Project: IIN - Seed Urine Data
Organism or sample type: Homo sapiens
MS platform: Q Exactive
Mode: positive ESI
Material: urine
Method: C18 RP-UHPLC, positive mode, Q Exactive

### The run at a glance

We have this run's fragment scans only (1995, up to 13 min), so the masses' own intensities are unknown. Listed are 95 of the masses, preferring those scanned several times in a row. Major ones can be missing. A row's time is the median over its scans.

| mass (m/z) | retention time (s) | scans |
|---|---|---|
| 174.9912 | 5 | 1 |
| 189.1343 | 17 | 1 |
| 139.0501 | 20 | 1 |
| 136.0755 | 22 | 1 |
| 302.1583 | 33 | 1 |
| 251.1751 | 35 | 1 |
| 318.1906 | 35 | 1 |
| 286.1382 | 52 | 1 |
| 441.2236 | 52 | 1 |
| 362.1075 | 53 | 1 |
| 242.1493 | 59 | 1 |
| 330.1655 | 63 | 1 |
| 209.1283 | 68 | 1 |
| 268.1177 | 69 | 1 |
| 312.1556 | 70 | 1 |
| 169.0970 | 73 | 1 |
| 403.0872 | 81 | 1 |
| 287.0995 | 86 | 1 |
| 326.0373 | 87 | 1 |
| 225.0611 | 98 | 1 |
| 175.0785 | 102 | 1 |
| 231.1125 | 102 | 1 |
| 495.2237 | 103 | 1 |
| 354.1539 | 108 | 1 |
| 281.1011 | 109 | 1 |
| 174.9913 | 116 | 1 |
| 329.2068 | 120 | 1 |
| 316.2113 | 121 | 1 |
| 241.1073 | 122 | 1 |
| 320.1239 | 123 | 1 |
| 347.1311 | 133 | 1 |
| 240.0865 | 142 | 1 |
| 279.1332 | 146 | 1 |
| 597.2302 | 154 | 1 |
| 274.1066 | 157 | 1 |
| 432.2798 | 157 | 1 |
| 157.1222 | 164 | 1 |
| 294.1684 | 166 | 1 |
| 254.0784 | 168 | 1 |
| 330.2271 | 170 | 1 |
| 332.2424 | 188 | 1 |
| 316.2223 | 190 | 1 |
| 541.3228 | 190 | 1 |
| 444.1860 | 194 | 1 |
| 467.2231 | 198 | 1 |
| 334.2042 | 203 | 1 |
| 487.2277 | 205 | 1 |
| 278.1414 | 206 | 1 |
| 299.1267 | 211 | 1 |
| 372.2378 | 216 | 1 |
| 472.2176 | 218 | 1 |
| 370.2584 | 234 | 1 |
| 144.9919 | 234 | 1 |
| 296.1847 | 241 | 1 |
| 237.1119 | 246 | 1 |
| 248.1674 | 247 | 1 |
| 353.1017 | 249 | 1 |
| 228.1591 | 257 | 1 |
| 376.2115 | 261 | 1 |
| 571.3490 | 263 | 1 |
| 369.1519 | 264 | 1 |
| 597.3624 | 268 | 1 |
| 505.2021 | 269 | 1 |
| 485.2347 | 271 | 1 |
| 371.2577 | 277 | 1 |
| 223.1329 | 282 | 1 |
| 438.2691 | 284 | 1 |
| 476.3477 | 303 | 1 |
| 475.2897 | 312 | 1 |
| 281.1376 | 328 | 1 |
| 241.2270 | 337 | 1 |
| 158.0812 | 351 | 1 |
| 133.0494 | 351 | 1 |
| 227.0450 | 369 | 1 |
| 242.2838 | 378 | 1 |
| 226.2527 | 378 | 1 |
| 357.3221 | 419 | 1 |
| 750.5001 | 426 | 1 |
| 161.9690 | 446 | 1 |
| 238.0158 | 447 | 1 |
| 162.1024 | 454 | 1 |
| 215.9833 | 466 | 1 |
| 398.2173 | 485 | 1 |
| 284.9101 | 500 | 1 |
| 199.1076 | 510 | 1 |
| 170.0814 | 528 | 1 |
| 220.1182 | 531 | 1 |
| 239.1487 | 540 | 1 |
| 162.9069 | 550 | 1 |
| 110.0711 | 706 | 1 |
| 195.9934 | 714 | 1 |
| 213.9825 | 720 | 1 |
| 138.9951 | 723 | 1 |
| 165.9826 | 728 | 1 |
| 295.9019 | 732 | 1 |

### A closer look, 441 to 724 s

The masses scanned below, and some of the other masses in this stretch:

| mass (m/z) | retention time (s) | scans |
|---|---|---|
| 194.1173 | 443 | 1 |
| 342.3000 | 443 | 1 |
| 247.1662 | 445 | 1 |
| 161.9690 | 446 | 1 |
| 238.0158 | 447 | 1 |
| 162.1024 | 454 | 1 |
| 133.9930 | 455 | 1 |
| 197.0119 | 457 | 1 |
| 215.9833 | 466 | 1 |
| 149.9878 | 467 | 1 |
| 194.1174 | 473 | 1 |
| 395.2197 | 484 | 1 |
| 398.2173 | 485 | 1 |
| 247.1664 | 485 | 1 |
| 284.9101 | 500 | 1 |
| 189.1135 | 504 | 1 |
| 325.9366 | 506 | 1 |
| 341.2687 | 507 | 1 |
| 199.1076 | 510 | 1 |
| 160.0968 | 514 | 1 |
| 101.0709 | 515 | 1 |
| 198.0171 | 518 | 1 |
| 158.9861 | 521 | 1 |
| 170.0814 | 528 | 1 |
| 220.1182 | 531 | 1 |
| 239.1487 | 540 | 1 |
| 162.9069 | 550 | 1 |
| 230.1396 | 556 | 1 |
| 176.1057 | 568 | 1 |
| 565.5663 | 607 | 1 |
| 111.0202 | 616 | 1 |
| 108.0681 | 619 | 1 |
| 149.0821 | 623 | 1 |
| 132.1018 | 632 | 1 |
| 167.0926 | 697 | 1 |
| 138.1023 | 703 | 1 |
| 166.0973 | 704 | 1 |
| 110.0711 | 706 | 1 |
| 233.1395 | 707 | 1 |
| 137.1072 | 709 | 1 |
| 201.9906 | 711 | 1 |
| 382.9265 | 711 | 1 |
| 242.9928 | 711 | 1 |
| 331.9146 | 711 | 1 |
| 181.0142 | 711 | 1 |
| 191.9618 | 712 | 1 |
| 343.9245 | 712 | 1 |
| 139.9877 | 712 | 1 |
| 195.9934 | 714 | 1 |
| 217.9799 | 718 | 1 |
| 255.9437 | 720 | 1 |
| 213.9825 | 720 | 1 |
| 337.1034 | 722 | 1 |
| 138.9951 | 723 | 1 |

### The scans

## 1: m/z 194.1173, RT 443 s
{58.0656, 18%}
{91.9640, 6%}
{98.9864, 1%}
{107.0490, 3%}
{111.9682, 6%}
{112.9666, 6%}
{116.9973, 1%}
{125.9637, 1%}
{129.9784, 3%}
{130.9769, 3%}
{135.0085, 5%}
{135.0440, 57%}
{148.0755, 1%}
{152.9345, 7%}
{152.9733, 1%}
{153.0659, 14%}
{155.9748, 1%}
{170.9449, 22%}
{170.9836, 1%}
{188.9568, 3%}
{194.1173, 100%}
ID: Composition C11H16NO2+; not identified further.
Peak assignments: m/z 194.1173 precursor | m/z 135.0440 C8H7O2+ (C3H9N lost) | m/z 107.0490 C7H7O+ (C4H9NO lost) | m/z 58.0656 C3H8N+ (C8H8O2 lost)

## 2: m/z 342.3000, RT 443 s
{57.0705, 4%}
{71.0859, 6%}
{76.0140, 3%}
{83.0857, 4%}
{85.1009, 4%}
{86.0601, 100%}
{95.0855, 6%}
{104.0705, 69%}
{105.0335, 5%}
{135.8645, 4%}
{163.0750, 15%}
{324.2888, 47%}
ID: Likely formula C20H39NO3 ([M+H]+, ion C20H40NO3+).
Peak assignments: m/z 324.2888 C20H38NO2+ (H2O lost) | m/z 105.0335 C7H5O+ | m/z 104.0705 C4H10NO2+ | m/z 95.0855 C7H11+ | m/z 86.0601 C4H8NO+ | m/z 85.1009 C6H13+ | m/z 71.0859 C5H11+

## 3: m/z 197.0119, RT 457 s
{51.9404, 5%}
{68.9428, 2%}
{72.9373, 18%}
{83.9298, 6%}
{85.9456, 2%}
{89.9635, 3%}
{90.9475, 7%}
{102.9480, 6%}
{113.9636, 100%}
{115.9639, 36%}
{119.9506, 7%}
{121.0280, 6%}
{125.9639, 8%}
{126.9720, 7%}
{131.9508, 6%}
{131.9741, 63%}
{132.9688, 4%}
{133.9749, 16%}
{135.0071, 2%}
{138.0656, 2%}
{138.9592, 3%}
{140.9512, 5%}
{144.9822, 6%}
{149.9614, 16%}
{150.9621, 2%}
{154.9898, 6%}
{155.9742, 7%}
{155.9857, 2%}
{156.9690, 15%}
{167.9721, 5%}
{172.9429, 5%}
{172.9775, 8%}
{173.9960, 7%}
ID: Reads as inorganic or metal-containing ion.

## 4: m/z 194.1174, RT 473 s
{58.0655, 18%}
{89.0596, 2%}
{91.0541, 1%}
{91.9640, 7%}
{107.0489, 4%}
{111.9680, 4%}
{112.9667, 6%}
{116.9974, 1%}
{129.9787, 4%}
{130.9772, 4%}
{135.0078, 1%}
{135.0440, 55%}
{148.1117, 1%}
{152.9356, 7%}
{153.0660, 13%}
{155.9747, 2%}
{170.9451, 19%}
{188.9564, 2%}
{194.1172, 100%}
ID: Composition C11H16NO2+; not identified further.
Peak assignments: m/z 194.1172 precursor | m/z 135.0440 C8H7O2+ (C3H9N lost) | m/z 107.0489 C7H7O+ (C4H9NO lost) | m/z 58.0655 C3H8N+ (C8H8O2 lost)

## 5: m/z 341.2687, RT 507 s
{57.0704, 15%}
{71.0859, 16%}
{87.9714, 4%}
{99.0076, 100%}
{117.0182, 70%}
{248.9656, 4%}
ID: Likely Bis(2-ethylhexyl), CCCCC(CC)COC(=O)C=CC(=O)OCC(CC)CCCC (C20H36O4, [M+H]+).
Candidates for C20H36O4 [M+H]+, with the chance of each: Bis(2-ethylhexyl), CCCCC(CC)COC(=O)C=CC(=O)OCC(CC)CCCC 80% | something else 20%
Peak assignments: m/z 117.0182 C4H5O4+ | m/z 99.0076 C4H3O3+ | m/z 71.0859 C5H11+ | m/z 57.0704 C4H9+

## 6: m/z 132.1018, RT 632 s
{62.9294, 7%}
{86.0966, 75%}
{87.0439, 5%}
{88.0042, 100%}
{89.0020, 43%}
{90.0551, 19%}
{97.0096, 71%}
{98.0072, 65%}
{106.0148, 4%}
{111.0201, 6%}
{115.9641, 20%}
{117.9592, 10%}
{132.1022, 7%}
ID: Likely formula C6H13NO2 ([M+H]+, ion C6H14NO2+). Much of the strong signal is not assigned to this ion.

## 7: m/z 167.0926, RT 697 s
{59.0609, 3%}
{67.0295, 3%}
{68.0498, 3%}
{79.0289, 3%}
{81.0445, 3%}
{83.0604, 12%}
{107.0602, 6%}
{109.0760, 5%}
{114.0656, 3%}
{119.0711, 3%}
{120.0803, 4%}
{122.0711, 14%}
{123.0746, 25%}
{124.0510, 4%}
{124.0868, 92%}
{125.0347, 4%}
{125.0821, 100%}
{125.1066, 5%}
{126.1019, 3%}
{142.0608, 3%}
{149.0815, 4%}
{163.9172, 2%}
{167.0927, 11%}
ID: Likely formula C7H10N4O ([M+H]+, ion C7H11N4O+).
Candidates for C7H10N4O [M+H]+, with the chance of each: N-(2-amino-6-methylpyrimidin-4-yl)acetamide, CC(=O)Nc1cc(C)nc(N)n1 29% | CC(=O)Nc1nc(C)nc(C)n1 (in silico) 5% | something else 66%
Peak assignments: m/z 167.0927 precursor | m/z 149.0815 C7H9N4+ (H2O lost) | m/z 125.0821 C5H9N4+ (C2H2O lost) | m/z 124.0868 C6H10N3+ (HNCO lost) | m/z 124.0510 C5H6N3O+ (C2H5N lost) | m/z 122.0711 C6H8N3+ (CH3NO lost) | m/z 109.0760 C6H9N2+ (CH2N2O lost) | m/z 107.0602 C6H7N2+ (CH4N2O lost) | m/z 83.0604 C4H7N2+ (C3H4N2O lost)

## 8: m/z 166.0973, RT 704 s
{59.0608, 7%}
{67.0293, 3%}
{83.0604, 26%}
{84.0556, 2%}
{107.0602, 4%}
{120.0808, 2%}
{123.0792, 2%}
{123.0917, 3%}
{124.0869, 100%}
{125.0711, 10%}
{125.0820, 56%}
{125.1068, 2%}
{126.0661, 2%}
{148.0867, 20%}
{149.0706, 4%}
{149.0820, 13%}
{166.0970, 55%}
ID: Composition C8H12N3O+; not identified further.
Peak assignments: m/z 166.0970 precursor | m/z 149.0706 C8H9N2O+ (NH3 lost) | m/z 148.0867 C8H10N3+ (H2O lost) | m/z 125.0711 C6H9N2O+ (C2H3N lost) | m/z 124.0869 C6H10N3+ (C2H2O lost) | m/z 83.0604 C4H7N2+ (C4H5NO lost) | m/z 59.0608 C2H7N2+ (C6H5NO lost)

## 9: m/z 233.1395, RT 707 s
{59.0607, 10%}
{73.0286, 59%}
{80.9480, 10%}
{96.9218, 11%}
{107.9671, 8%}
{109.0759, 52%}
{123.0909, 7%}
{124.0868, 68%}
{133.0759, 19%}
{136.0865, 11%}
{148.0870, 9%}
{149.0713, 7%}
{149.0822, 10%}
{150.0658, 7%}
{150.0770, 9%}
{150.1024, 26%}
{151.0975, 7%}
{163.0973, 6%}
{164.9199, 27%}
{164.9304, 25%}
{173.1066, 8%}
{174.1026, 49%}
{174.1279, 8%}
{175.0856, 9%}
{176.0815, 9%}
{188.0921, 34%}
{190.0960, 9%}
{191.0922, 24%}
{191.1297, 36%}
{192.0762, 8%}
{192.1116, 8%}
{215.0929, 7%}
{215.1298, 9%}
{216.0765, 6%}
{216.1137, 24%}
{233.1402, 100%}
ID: Composition C12H17N4O+; not identified further. Another ion of the same compound would help confirm this.
Peak assignments: m/z 233.1402 precursor | m/z 216.1137 C12H14N3O+ (NH3 lost) | m/z 215.1298 C12H15N4+ (H2O lost) | m/z 191.1297 C10H15N4+ (C2H2O lost) | m/z 191.0922 C9H11N4O+ (C3H6 lost) | m/z 176.0815 C9H10N3O+ (C3H7N lost) | m/z 175.0856 C10H11N2O+ (C2H6N2 lost) | m/z 174.1026 C10H12N3+ (C2H5NO lost) | m/z 173.1066 C11H13N2+ (CH4N2O lost) | m/z 163.0973 C8H11N4+ (C4H6O lost) | m/z 151.0975 C7H11N4+ (C5H6O lost) | m/z 150.1024 C8H12N3+ (C4H5NO lost) | m/z 150.0658 C7H8N3O+ (C5H9N lost) | m/z 149.0822 C7H9N4+ (C5H8O lost) | m/z 149.0713 C8H9N2O+ (C4H8N2 lost) | m/z 148.0870 C8H10N3+ (C4H7NO lost) | m/z 136.0865 C7H10N3+ (C5H7NO lost) | m/z 133.0759 C8H9N2+ (C4H8N2O lost) | m/z 124.0868 C6H10N3+ (C6H7NO lost) | m/z 123.0909 C7H11N2+ (C5H6N2O lost) | m/z 109.0759 C6H9N2+ (C6H8N2O lost) | m/z 59.0607 C2H7N2+ (C10H10N2O lost)

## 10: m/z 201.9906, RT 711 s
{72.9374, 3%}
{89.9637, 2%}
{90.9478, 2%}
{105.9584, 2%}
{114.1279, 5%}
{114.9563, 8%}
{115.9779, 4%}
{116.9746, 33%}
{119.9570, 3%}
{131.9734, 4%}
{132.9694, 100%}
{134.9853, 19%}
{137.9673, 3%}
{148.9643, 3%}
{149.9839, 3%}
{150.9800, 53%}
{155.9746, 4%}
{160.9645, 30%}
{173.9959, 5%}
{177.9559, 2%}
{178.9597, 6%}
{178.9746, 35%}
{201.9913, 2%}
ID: Reads as inorganic or metal-containing ion.

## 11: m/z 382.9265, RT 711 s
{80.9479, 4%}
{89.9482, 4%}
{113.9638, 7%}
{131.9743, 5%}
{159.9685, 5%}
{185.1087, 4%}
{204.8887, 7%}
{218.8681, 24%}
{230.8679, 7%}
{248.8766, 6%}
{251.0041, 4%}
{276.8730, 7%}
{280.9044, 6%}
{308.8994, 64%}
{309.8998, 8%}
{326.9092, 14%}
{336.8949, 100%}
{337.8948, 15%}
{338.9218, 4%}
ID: Reads as inorganic or metal-containing ion.

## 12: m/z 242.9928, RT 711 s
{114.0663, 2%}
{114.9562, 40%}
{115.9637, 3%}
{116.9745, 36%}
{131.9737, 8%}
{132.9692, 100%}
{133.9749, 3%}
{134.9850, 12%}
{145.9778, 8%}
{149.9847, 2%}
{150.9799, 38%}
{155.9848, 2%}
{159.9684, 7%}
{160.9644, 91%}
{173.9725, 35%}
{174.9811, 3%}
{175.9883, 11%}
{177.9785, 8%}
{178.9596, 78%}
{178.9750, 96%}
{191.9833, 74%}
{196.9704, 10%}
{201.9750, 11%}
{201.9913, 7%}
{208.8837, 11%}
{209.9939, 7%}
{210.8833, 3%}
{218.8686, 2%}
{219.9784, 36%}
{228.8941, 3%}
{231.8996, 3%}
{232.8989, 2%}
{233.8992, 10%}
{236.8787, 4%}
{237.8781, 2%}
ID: Reads as inorganic or metal-containing ion.

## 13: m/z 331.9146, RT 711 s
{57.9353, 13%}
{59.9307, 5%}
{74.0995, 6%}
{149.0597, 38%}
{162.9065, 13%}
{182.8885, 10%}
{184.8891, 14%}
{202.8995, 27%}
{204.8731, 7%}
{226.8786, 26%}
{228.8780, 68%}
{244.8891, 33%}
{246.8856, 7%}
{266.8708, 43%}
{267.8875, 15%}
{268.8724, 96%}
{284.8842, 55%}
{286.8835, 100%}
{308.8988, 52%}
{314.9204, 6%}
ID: Reads as inorganic or metal-containing ion.

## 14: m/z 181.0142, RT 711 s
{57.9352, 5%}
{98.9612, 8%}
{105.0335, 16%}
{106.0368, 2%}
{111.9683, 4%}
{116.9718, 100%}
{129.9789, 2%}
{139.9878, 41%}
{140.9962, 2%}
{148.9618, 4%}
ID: Reads as inorganic or metal-containing ion.

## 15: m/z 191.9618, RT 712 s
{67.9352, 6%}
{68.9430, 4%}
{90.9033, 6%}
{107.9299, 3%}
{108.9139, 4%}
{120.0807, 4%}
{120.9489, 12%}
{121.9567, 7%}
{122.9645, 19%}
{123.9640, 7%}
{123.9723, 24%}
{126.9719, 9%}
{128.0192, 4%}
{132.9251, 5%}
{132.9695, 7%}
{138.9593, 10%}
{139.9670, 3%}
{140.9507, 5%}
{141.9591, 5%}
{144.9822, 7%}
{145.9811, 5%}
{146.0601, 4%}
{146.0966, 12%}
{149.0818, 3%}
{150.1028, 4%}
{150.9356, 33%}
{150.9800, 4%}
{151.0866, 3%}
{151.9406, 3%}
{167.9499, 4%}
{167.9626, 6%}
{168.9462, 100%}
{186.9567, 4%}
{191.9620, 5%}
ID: Reads as inorganic or metal-containing ion.

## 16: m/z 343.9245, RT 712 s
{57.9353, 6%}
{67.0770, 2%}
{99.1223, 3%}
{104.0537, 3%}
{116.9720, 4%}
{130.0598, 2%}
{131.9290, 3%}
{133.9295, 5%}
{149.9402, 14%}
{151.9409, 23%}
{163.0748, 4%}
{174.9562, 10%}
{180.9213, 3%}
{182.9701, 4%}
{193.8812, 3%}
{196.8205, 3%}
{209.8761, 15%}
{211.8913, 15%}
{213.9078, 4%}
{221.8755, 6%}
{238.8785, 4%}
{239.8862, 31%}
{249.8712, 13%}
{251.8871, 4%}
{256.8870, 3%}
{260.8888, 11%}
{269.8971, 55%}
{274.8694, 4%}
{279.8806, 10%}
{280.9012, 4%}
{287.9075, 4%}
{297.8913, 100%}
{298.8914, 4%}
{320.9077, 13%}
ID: Reads as inorganic or metal-containing ion.

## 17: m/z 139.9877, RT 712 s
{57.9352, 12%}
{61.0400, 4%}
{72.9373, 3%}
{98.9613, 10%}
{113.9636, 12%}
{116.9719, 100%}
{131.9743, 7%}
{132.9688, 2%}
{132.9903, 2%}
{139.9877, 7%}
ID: Reads as inorganic or metal-containing ion.

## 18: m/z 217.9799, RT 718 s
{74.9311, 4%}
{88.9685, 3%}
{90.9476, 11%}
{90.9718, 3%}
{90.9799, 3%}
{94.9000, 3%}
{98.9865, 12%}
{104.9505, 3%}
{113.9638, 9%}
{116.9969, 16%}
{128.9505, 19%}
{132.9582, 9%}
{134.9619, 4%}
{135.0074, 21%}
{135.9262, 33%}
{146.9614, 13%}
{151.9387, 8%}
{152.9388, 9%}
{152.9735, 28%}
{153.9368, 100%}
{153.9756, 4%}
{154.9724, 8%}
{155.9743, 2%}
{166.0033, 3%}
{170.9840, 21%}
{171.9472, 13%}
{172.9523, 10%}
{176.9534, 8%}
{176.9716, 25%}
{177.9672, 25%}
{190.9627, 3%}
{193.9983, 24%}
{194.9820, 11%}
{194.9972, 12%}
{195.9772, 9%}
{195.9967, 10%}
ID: Reads as inorganic or metal-containing ion.

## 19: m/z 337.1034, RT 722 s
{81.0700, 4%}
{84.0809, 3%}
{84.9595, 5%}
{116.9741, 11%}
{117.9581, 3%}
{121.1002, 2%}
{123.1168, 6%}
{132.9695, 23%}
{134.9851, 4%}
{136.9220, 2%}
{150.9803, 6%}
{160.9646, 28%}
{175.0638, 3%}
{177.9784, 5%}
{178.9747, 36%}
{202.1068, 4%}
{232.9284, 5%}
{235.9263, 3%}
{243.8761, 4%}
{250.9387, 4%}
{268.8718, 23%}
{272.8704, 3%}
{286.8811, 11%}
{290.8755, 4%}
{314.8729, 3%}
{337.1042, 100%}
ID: Small ions: 123.1168 C9H15+, 84.0809 C5H10N+, 81.0700 C6H9+.

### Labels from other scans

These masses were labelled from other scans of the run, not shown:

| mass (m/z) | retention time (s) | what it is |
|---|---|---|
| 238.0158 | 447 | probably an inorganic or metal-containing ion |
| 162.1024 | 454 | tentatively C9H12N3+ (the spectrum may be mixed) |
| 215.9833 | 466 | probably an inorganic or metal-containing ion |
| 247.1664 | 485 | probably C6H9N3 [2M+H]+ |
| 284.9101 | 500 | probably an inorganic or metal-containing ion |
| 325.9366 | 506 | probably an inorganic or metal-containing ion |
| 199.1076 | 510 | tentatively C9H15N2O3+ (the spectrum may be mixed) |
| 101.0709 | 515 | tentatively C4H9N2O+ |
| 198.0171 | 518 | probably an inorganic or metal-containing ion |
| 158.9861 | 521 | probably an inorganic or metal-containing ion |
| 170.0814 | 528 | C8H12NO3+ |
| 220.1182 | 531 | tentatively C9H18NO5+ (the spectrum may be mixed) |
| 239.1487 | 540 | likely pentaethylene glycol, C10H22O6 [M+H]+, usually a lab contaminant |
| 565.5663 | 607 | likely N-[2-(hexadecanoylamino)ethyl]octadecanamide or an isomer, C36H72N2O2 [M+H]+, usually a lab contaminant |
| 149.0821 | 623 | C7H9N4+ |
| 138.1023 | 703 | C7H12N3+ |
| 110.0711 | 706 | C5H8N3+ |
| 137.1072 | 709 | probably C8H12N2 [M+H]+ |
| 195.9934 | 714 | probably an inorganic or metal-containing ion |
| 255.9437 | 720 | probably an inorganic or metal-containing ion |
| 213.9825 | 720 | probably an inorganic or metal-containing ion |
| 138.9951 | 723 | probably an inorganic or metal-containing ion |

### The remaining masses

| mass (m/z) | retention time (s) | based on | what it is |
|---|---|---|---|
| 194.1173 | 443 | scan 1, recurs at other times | C11H16NO2+ (perhaps background, or a peak's tail) |
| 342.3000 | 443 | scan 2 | probably C20H39NO3 [M+H]+ |
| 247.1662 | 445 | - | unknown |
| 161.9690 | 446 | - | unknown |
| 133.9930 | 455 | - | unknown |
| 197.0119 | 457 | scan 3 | probably an inorganic or metal-containing ion |
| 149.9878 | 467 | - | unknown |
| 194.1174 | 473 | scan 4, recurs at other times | C11H16NO2+ (perhaps background, or a peak's tail) |
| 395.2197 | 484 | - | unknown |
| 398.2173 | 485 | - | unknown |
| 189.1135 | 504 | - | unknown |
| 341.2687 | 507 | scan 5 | likely Bis(2-ethylhexyl), C20H36O4 [M+H]+, usually a lab contaminant |
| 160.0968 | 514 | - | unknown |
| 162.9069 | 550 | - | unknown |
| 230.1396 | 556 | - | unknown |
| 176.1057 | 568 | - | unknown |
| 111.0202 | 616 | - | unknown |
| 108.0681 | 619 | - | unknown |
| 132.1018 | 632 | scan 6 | probably C6H13NO2 [M+H]+ (the spectrum may be mixed) |
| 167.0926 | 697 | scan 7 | probably C7H10N4O [M+H]+ |
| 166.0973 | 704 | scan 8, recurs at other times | C8H12N3O+ (perhaps background, or a peak's tail) |
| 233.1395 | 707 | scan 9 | probably C12H17N4O+ |
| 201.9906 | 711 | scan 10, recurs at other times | probably an inorganic or metal-containing ion (perhaps background, or a peak's tail) |
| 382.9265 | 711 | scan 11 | probably an inorganic or metal-containing ion |
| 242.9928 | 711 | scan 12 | probably an inorganic or metal-containing ion |
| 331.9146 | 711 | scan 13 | probably an inorganic or metal-containing ion |
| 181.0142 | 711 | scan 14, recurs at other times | probably an inorganic or metal-containing ion (perhaps background, or a peak's tail) |
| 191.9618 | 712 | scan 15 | probably an inorganic or metal-containing ion |
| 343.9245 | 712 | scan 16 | probably an inorganic or metal-containing ion |
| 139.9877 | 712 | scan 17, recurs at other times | probably an inorganic or metal-containing ion (perhaps background, or a peak's tail) |
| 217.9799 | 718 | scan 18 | probably an inorganic or metal-containing ion |
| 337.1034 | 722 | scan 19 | unknown |